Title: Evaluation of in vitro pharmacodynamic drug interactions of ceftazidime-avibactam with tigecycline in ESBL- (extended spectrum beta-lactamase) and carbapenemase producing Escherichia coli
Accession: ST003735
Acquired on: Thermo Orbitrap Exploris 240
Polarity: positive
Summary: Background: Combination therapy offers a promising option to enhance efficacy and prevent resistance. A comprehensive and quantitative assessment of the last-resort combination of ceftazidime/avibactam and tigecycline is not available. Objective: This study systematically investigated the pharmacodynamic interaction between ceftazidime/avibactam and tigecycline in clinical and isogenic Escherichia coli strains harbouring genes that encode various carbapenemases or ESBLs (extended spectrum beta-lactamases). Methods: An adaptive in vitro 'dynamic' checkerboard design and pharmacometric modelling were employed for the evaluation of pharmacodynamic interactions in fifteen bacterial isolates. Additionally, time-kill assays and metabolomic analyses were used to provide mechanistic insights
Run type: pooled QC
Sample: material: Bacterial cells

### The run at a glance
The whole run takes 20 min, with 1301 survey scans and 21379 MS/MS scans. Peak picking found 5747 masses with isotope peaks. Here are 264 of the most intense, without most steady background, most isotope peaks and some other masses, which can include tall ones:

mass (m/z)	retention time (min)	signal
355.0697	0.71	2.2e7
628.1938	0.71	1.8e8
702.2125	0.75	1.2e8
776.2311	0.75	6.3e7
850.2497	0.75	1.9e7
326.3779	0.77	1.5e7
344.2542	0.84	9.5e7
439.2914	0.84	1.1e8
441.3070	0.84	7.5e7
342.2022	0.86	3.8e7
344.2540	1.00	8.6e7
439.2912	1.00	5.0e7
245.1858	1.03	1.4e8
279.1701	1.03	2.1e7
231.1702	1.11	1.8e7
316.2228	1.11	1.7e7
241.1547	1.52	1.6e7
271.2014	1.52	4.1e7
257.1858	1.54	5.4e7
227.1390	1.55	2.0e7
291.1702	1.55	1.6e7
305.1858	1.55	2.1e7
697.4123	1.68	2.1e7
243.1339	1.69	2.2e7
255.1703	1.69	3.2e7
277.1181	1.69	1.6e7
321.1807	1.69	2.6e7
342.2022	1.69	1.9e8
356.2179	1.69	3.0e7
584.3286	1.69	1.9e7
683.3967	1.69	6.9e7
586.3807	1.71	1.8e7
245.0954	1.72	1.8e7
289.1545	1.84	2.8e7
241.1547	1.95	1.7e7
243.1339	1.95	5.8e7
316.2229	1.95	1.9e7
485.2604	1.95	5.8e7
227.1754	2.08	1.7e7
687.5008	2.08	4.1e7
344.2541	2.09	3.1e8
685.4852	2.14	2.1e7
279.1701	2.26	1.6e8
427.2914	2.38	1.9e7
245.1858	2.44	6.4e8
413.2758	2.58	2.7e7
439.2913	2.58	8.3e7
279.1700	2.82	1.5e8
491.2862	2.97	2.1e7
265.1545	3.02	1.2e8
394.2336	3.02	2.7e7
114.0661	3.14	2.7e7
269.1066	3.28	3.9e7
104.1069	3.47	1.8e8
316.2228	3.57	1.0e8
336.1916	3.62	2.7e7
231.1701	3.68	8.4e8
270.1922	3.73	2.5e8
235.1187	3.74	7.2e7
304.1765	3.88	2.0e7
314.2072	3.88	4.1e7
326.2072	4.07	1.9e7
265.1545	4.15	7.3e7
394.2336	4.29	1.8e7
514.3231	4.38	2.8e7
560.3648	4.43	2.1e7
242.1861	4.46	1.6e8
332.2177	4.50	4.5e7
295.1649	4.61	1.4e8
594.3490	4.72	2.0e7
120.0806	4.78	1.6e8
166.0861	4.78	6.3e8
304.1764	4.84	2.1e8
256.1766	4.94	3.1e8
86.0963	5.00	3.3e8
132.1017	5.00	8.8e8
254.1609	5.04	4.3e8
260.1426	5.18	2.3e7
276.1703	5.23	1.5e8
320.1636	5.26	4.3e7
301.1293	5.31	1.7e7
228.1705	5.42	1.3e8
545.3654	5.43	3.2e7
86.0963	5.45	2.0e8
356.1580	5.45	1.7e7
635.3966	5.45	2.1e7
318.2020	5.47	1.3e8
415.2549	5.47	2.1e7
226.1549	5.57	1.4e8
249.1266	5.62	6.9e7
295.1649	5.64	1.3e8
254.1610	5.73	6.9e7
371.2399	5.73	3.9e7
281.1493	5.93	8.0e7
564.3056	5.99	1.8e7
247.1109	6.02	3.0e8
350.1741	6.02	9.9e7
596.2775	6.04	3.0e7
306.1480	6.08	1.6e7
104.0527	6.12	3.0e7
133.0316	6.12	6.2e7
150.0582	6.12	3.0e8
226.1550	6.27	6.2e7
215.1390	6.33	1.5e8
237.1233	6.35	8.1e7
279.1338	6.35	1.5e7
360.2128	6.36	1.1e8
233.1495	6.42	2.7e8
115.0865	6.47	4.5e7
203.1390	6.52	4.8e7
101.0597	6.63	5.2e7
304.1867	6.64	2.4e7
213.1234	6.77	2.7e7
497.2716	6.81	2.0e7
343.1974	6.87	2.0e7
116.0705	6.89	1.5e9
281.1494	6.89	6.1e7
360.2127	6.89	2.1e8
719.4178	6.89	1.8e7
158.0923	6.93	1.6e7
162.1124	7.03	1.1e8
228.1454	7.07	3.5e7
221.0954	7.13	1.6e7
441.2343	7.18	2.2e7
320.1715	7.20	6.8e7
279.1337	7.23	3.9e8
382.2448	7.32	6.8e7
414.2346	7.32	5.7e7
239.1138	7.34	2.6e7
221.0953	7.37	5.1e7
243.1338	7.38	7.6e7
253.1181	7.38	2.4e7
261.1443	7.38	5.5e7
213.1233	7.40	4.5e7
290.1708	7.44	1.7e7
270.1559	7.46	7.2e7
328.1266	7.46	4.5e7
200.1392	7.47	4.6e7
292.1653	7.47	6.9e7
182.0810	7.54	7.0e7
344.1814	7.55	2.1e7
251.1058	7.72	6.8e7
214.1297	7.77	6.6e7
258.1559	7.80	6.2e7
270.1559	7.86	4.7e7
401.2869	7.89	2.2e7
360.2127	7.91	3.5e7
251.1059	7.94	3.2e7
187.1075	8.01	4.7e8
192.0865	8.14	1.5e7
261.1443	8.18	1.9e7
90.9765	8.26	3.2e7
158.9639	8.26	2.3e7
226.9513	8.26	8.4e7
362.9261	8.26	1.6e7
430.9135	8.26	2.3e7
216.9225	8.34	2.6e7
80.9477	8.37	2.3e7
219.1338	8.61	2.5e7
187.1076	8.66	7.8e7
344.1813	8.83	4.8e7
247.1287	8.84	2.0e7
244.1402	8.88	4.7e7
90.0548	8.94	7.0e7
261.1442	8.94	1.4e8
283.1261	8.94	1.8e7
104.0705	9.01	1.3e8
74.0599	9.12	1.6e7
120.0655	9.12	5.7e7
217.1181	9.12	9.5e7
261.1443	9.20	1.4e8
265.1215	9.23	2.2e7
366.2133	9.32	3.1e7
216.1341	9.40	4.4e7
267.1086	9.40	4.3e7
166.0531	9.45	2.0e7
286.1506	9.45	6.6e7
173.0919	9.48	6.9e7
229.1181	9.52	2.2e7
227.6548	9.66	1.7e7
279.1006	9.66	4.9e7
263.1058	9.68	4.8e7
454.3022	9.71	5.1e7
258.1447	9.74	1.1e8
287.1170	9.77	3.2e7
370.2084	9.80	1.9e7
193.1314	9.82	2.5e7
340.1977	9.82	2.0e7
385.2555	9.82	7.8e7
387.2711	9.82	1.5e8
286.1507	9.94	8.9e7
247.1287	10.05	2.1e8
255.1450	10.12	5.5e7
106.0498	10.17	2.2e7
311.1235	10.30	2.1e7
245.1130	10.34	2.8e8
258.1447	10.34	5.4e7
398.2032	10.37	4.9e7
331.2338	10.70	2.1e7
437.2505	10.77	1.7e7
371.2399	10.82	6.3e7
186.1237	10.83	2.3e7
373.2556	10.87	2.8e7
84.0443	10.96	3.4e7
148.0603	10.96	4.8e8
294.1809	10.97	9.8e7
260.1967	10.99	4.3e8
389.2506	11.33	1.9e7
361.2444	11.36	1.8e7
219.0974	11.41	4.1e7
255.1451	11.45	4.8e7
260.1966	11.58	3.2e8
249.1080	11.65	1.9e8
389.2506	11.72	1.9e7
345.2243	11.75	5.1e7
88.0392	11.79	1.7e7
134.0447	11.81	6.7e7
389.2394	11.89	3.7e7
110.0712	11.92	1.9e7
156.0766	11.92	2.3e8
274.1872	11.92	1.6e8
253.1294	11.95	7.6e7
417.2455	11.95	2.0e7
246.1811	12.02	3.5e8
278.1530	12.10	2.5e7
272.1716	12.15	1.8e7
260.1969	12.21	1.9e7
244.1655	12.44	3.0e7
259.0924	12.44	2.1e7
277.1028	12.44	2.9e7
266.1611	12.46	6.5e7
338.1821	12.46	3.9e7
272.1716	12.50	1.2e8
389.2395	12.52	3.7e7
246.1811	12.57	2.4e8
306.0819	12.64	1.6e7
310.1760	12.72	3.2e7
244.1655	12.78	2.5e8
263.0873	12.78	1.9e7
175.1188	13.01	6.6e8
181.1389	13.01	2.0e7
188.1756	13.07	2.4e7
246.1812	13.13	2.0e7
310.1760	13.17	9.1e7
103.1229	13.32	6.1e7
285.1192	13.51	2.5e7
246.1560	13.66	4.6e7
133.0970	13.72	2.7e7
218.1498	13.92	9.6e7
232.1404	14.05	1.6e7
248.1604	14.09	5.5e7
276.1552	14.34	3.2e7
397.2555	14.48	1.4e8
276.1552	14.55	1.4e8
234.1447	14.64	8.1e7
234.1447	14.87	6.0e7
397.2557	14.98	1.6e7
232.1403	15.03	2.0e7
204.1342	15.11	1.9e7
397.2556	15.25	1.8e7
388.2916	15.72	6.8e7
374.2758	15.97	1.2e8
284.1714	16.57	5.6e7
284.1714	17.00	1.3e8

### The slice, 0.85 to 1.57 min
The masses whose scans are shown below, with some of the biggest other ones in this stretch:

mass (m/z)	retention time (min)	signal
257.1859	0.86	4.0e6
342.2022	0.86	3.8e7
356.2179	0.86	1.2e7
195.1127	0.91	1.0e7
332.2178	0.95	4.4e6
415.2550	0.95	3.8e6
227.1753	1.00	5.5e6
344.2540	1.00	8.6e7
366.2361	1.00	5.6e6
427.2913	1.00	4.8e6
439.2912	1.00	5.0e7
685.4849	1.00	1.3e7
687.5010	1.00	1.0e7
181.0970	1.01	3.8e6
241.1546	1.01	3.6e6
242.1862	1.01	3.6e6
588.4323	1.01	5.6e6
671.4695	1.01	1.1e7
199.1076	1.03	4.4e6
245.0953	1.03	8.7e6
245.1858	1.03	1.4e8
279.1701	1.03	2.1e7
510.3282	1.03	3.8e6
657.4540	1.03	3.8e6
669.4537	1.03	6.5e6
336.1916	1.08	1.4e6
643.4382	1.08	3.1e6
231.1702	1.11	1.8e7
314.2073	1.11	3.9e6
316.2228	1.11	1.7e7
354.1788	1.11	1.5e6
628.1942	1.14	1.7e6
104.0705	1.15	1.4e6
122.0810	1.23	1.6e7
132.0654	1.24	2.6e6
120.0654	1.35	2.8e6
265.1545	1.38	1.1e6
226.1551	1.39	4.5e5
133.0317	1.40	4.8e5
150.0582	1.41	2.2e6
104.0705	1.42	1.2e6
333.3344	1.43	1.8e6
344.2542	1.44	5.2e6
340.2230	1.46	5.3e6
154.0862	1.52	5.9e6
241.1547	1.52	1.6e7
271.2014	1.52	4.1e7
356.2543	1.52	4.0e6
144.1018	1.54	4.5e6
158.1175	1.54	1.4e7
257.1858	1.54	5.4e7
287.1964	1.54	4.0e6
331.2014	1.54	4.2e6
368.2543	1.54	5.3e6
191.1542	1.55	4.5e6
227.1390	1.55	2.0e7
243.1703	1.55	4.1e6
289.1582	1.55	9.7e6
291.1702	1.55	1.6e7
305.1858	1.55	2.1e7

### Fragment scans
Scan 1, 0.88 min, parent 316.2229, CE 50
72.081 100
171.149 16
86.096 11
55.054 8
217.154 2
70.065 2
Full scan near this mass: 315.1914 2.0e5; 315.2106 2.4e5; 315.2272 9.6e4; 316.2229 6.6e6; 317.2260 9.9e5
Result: [M+H]+ of C15H29N3O4; probably CC(C)C(N)C(=O)NC(C(=O)NC(C(=O)O)C(C)C)C(C)C or a near isomer. Likely class: Polypeptides.
Peak assignments: m/z 55.054 C4H7+; m/z 72.081 C4H10N+; m/z 86.096 C5H12N+; m/z 171.149 C9H19N2O+

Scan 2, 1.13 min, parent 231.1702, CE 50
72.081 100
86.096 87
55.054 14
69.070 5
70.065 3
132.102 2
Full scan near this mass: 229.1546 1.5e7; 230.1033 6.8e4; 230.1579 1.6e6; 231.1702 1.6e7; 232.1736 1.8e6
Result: C11H22N2O3, seen as [M+H]+. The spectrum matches ValylIsoleucine, CCC(C)C(NC(=O)C(N)C(C)C)C(=O)O (MSI level 2). Regioisomers cannot be ruled out by MS2. Belongs to Organic acids and derivatives > Carboxylic acids and derivatives.
Peak assignments: m/z 55.054 C4H7+; m/z 70.065 C4H8N+; m/z 72.081 C4H10N+; m/z 86.096 C5H12N+; m/z 132.102 C6H14NO2+ (C5H9NO lost)

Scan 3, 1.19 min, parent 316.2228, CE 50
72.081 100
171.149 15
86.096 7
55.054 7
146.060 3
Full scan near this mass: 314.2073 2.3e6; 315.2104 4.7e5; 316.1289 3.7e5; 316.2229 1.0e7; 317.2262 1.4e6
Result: [M+H]+ of C15H29N3O4; probably CC(C)C(N)C(=O)NC(C(=O)NC(C(=O)O)C(C)C)C(C)C or a near isomer.
Peak assignments: m/z 55.054 C4H7+; m/z 72.081 C4H10N+; m/z 86.096 C5H12N+; m/z 171.149 C9H19N2O+

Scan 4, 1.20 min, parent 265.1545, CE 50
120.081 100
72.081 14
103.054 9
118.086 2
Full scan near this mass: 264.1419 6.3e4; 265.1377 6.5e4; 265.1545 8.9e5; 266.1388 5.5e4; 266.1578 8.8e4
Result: [M+H]+ of C14H20N2O3; probably Phenylalanylvaline, CC(C)C(NC(=O)C(N)Cc1ccccc1)C(=O)O or a near isomer. Likely class: Carboxylic acids and derivatives.
Peak assignments: m/z 72.081 C4H10N+; m/z 103.054 C8H7+; m/z 120.081 C8H10N+

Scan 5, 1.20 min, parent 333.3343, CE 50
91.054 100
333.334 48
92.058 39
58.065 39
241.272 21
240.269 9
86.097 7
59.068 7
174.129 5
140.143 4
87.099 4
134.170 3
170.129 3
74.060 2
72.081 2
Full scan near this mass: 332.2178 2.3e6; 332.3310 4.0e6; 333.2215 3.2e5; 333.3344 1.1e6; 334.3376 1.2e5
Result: [M]+ of C23H42N; probably Benzyl-dimethyl-tetradecylammonium, CCCCCCCCCCCCCC[N+](C)(C)Cc1ccccc1 or a near isomer. Likely class: Benzene and substituted derivatives. The selected precursor is its M+1 isotope peak.

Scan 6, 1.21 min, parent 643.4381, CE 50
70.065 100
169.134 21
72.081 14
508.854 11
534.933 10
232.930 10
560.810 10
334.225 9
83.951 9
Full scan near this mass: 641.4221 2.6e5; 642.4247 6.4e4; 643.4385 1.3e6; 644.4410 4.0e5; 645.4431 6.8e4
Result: Best ion formula, uncertain: C31H59N6O8+.
Peak assignments: m/z 70.065 C4H8N+; m/z 72.081 C4H10N+; m/z 169.134 C9H17N2O+

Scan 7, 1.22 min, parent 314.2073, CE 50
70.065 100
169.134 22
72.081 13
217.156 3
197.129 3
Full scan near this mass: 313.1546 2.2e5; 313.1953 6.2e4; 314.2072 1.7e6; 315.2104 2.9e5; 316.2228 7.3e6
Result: Tentatively Pro-Val-Val, CC(C)C(NC(=O)C(NC(=O)C1CCCN1)C(C)C)C(=O)O or a related isomer (C15H27N3O4, [M+H]+).
Peak assignments: m/z 70.065 C4H8N+; m/z 72.081 C4H10N+; m/z 169.134 C9H17N2O+

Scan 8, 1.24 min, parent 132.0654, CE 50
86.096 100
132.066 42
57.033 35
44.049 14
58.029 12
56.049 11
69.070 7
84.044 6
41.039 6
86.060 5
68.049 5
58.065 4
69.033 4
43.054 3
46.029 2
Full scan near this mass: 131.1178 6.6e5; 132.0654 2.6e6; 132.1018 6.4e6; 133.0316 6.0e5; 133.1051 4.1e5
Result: The ion is C5H10NO3+. The spectrum may be mixed.

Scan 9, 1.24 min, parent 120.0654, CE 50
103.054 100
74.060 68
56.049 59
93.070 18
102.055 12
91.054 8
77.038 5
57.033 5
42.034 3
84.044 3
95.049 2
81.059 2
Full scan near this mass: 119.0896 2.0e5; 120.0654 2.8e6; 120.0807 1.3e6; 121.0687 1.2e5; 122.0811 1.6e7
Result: The ion is C4H10NO3+. Likely class: Carboxylic acids and derivatives.
Peak assignments: m/z 56.049 C3H6N+ (CH2O2 + H2O lost); m/z 57.033 C3H5O+ (CH5NO2 lost); m/z 74.060 C3H8NO+ (CH2O2 lost); m/z 102.055 C4H8NO2+ (H2O lost)

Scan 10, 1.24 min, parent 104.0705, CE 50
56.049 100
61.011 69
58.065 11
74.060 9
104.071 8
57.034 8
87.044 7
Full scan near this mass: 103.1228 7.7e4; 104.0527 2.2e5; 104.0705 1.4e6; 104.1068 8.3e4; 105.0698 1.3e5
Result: Ion C4H10NO2+, likely [M+H]+ of C4H9NO2; structure open.
Peak assignments: m/z 56.049 C3H6N+ (CH4O2 lost); m/z 57.034 C3H5O+ (CH5NO lost); m/z 58.065 C3H8N+ (CH2O2 lost); m/z 74.060 C3H8NO+ (CH2O lost); m/z 87.044 C4H7O2+ (NH3 lost); m/z 104.071 C4H10NO2+ precursor
Chance of each structure for C4H9NO2 [M+H]+: (3-aminooxetan-3-yl)methanol, NC1(CO)COC1 0.11; something else 0.89

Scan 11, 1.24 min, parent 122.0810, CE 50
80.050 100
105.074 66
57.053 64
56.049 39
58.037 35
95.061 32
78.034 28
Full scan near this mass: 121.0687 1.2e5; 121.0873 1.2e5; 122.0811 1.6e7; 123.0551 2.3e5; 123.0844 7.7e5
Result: Best ion formula, uncertain: C4H12NO3+. This scan alone may not settle the call. Some main peaks are unassigned, so the spectrum may be mixed.

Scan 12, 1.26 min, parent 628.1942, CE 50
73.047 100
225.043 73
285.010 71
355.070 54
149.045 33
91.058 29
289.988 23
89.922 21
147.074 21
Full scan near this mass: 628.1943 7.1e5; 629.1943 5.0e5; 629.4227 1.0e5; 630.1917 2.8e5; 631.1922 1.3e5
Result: Reads as siloxane background ion.

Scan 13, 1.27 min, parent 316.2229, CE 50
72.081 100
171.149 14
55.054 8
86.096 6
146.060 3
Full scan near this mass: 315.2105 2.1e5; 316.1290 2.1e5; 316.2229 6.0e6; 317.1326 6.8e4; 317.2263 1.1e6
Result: [M+H]+ of C15H29N3O4; probably CC(C)C(N)C(=O)NC(C(=O)NC(C(=O)O)C(C)C)C(C)C or a near isomer. Likely class: Polypeptides.
Peak assignments: m/z 55.054 C4H7+; m/z 72.081 C4H10N+; m/z 86.096 C5H12N+; m/z 171.149 C9H19N2O+

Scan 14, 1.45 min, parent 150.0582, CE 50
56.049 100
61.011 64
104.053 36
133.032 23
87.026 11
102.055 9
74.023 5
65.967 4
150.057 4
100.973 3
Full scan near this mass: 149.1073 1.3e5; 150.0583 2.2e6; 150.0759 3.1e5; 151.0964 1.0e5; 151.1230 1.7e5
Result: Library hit: Methionine; C5H11NO2S; [M+H]+; OC(=O)C(N)CCSC. Belongs to Organic acids and derivatives > Carboxylic acids and derivatives.
Peak assignments: m/z 56.049 C3H6N+ (C2H6O2S lost); m/z 61.011 C2H5S+ (C3H7NO2 lost); m/z 74.023 C2H4NO2+ (C3H8S lost); m/z 87.026 C4H7S+ (CH5NO2 lost); m/z 102.055 C4H8NO2+ (CH4S lost); m/z 104.053 C4H10NS+ (CH2O2 lost); m/z 133.032 C5H9O2S+ (NH3 lost); m/z 150.057 C5H12NO2S+ precursor

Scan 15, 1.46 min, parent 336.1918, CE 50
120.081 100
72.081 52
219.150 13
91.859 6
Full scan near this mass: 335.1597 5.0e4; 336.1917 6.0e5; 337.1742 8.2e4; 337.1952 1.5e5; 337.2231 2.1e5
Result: Ion C17H26N3O4+, likely [M+H]+ of C17H25N3O4; structure open.
Peak assignments: m/z 72.081 C4H10N+; m/z 120.081 C8H10N+; m/z 219.150 C13H19N2O+
Chance of each structure for C17H25N3O4 [M+H]+: Phe-Val-Ala, CC(NC(=O)C(NC(=O)C(N)Cc1ccccc1)C(C)C)C(=O)O 0.12; Val-Phe-Ala, CC(NC(=O)C(Cc1ccccc1)NC(=O)C(N)C(C)C)C(=O)O 0.08; something else 0.80

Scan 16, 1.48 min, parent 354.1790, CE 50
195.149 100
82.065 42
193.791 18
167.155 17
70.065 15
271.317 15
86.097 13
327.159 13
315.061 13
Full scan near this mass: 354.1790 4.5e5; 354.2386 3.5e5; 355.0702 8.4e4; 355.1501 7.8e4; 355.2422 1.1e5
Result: [M+K]+ of C15H29N3O4; probably CC(C)C(N)C(=O)NC(C(=O)NC(C(=O)O)C(C)C)C(C)C or a near isomer. Another ion of the same compound would help confirm this.
Peak assignments: m/z 70.065 C4H8N+; m/z 82.065 C5H8N+; m/z 86.097 C5H12N+; m/z 195.149 C11H19N2O+

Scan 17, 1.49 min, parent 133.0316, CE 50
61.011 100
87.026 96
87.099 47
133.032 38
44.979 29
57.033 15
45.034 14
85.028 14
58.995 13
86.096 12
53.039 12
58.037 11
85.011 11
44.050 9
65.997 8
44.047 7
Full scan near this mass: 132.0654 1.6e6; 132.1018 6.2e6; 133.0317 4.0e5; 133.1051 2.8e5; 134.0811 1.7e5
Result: Losses from the precursor: CH2O2 to 87.026. Low-mass fragments fit 85.028 C4H5O2+, 57.033 C3H5O+, 53.039 C4H5+, 45.034 C2H5O+. No formula scored well. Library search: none. The spectrum may be mixed.

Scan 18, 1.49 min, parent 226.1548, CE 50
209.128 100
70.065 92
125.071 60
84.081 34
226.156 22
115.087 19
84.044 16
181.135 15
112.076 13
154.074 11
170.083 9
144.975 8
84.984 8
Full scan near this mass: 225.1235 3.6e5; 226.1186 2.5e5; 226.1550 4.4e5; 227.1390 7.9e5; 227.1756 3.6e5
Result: Ion C11H20N3O2+, likely [M+H]+ of C11H19N3O2; structure open. Likely class: Carboxylic acids and derivatives. The spectrum may be mixed.
Peak assignments: m/z 70.065 C4H8N+; m/z 84.044 C4H6NO+; m/z 84.081 C5H10N+; m/z 112.076 C6H10NO+; m/z 115.087 C5H11N2O+; m/z 125.071 C6H9N2O+; m/z 154.074 C7H10N2O2+•; m/z 209.128 C11H17N2O2+ (NH3 lost); m/z 226.156 C11H20N3O2+ precursor

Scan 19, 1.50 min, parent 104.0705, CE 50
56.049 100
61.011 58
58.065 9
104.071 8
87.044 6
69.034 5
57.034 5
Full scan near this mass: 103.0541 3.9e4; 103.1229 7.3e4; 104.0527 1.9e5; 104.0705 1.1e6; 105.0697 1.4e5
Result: Ion C4H10NO2+, likely [M+H]+ of C4H9NO2; structure open.
Peak assignments: m/z 56.049 C3H6N+ (CH4O2 lost); m/z 57.034 C3H5O+ (CH5NO lost); m/z 58.065 C3H8N+ (CH2O2 lost); m/z 69.034 C4H5O+ (H2O + NH3 lost); m/z 87.044 C4H7O2+ (NH3 lost); m/z 104.071 C4H10NO2+ precursor
Chance of each structure for C4H9NO2 [M+H]+: (3-aminooxetan-3-yl)methanol, NC1(CO)COC1 0.11; something else 0.89

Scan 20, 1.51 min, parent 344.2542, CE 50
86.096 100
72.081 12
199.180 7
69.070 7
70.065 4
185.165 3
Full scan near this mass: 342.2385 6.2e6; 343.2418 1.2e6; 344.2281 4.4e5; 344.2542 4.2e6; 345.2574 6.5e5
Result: Ion C17H34N3O4+, likely [M+H]+ of C17H33N3O4; structure open.
Peak assignments: m/z 69.070 C5H9+; m/z 70.065 C4H8N+; m/z 72.081 C4H10N+; m/z 86.096 C5H12N+; m/z 199.180 C11H23N2O+
Chance of each structure for C17H33N3O4 [M+H]+: Ile-Ile-Val, CCC(C)C(N)C(=O)NC(C(=O)NC(C(=O)O)C(C)C)C(C)CC 0.18; Leu-Ile-Val, CCC(C)C(NC(=O)C(N)CC(C)C)C(=O)NC(C(=O)O)C(C)C 0.07; Ile-Leu-Val, CCC(C)C(N)C(=O)NC(CC(C)C)C(=O)NC(C(=O)O)C(C)C 0.07; Leu-Leu-Val, CC(C)CC(N)C(=O)NC(CC(C)C)C(=O)NC(C(=O)O)C(C)C 0.05; something else 0.63

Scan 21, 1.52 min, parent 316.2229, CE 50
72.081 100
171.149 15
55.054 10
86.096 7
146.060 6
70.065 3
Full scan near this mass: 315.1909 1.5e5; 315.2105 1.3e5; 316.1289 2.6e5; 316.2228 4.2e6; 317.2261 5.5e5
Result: [M+H]+ of C15H29N3O4; probably CC(C)C(N)C(=O)NC(C(=O)NC(C(=O)O)C(C)C)C(C)C or a near isomer. Likely class: Polypeptides.
Peak assignments: m/z 55.054 C4H7+; m/z 72.081 C4H10N+; m/z 86.096 C5H12N+; m/z 146.060 C9H8NO+; m/z 171.149 C9H19N2O+

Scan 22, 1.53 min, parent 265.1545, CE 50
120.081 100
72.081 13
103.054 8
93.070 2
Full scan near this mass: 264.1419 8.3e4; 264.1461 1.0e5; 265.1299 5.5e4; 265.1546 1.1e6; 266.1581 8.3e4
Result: [M+H]+ of C14H20N2O3; probably Phenylalanylvaline, CC(C)C(NC(=O)C(N)Cc1ccccc1)C(=O)O or a near isomer. Likely class: Carboxylic acids and derivatives.
Peak assignments: m/z 72.081 C4H10N+; m/z 103.054 C8H7+; m/z 120.081 C8H10N+

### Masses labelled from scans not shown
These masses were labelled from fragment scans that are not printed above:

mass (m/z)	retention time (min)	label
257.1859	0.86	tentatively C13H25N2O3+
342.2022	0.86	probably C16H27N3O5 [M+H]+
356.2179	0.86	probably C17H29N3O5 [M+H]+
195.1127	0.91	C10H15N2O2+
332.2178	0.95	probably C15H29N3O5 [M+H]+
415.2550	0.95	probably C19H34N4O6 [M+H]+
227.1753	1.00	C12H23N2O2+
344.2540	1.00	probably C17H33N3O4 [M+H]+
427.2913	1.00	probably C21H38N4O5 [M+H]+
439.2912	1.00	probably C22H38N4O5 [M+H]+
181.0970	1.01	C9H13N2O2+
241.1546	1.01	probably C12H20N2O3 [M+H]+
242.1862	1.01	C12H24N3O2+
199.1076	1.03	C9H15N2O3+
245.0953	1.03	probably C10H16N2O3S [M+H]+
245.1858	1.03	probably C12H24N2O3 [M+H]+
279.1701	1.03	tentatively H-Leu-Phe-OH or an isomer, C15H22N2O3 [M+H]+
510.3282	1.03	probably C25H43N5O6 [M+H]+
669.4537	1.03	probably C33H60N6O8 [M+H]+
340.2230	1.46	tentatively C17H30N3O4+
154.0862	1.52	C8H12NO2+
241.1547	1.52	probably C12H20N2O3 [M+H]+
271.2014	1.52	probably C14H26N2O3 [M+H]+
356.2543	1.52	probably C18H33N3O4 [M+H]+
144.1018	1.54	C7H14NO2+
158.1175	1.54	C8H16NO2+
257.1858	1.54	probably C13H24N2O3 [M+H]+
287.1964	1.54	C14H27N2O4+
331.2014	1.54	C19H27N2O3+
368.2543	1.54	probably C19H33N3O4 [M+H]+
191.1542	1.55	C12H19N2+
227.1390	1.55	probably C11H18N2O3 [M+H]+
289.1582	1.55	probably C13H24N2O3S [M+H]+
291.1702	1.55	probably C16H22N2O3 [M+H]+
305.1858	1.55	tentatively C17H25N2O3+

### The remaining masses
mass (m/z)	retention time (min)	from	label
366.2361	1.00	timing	probably [M+Na]+ of the molecule that gives 344.2540 (C17H33N3O4)
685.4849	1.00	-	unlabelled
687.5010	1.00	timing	probably [2M+H]+ of the molecule that gives 344.2540 (C17H33N3O4)
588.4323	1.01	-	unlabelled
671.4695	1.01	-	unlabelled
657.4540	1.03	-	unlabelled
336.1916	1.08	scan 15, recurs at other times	probably C17H25N3O4 [M+H]+ (perhaps background, or a peak's tail)
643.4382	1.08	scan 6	tentatively C31H59N6O8+
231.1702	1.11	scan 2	putatively ValylIsoleucine or an isomer, C11H22N2O3 [M+H]+
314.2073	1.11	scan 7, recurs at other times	tentatively Pro-Val-Val or an isomer, C15H27N3O4 [M+H]+ (perhaps background, or a peak's tail)
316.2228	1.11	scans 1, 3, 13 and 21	likely CC(C)C(N)C(=O)NC(C(=O)NC(C(=O)O)C(C)C)C(C)C or an isomer, C15H29N3O4 [M+H]+
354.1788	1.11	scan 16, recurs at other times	likely CC(C)C(N)C(=O)NC(C(=O)NC(C(=O)O)C(C)C)C(C)C or an isomer, C15H29N3O4 [M+K]+ (perhaps background, or a peak's tail)
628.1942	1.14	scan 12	probably a siloxane background ion
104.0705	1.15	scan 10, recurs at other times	probably C4H9NO2 [M+H]+ (perhaps background, or a peak's tail)
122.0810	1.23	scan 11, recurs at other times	tentatively C4H12NO3+ (the spectrum may be mixed) (perhaps background, or a peak's tail)
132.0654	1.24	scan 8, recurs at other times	probably C5H10NO3+ (the spectrum may be mixed) (perhaps background, or a peak's tail)
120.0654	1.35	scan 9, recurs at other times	C4H10NO3+ (perhaps background, or a peak's tail)
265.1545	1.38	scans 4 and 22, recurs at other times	likely Phenylalanylvaline or an isomer, C14H20N2O3 [M+H]+ (perhaps background, or a peak's tail)
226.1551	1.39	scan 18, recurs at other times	probably C11H19N3O2 [M+H]+ (the spectrum may be mixed) (perhaps background, or a peak's tail)
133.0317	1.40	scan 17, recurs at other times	unlabelled (perhaps background, or a peak's tail)
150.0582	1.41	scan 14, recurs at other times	putatively Methionine, C5H11NO2S [M+H]+ (perhaps background, or a peak's tail)
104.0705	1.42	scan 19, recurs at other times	probably C4H9NO2 [M+H]+ (perhaps background, or a peak's tail)
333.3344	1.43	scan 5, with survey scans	probably an isotope peak of 332.3310
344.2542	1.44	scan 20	probably C17H33N3O4 [M+H]+
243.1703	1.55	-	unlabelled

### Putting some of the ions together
- At 1.00 min, 3 masses probably come from one molecule, C17H33N3O4: 344.2540 [M+H]+, 366.2361 [M+Na]+ and 687.5010 [2M+H]+.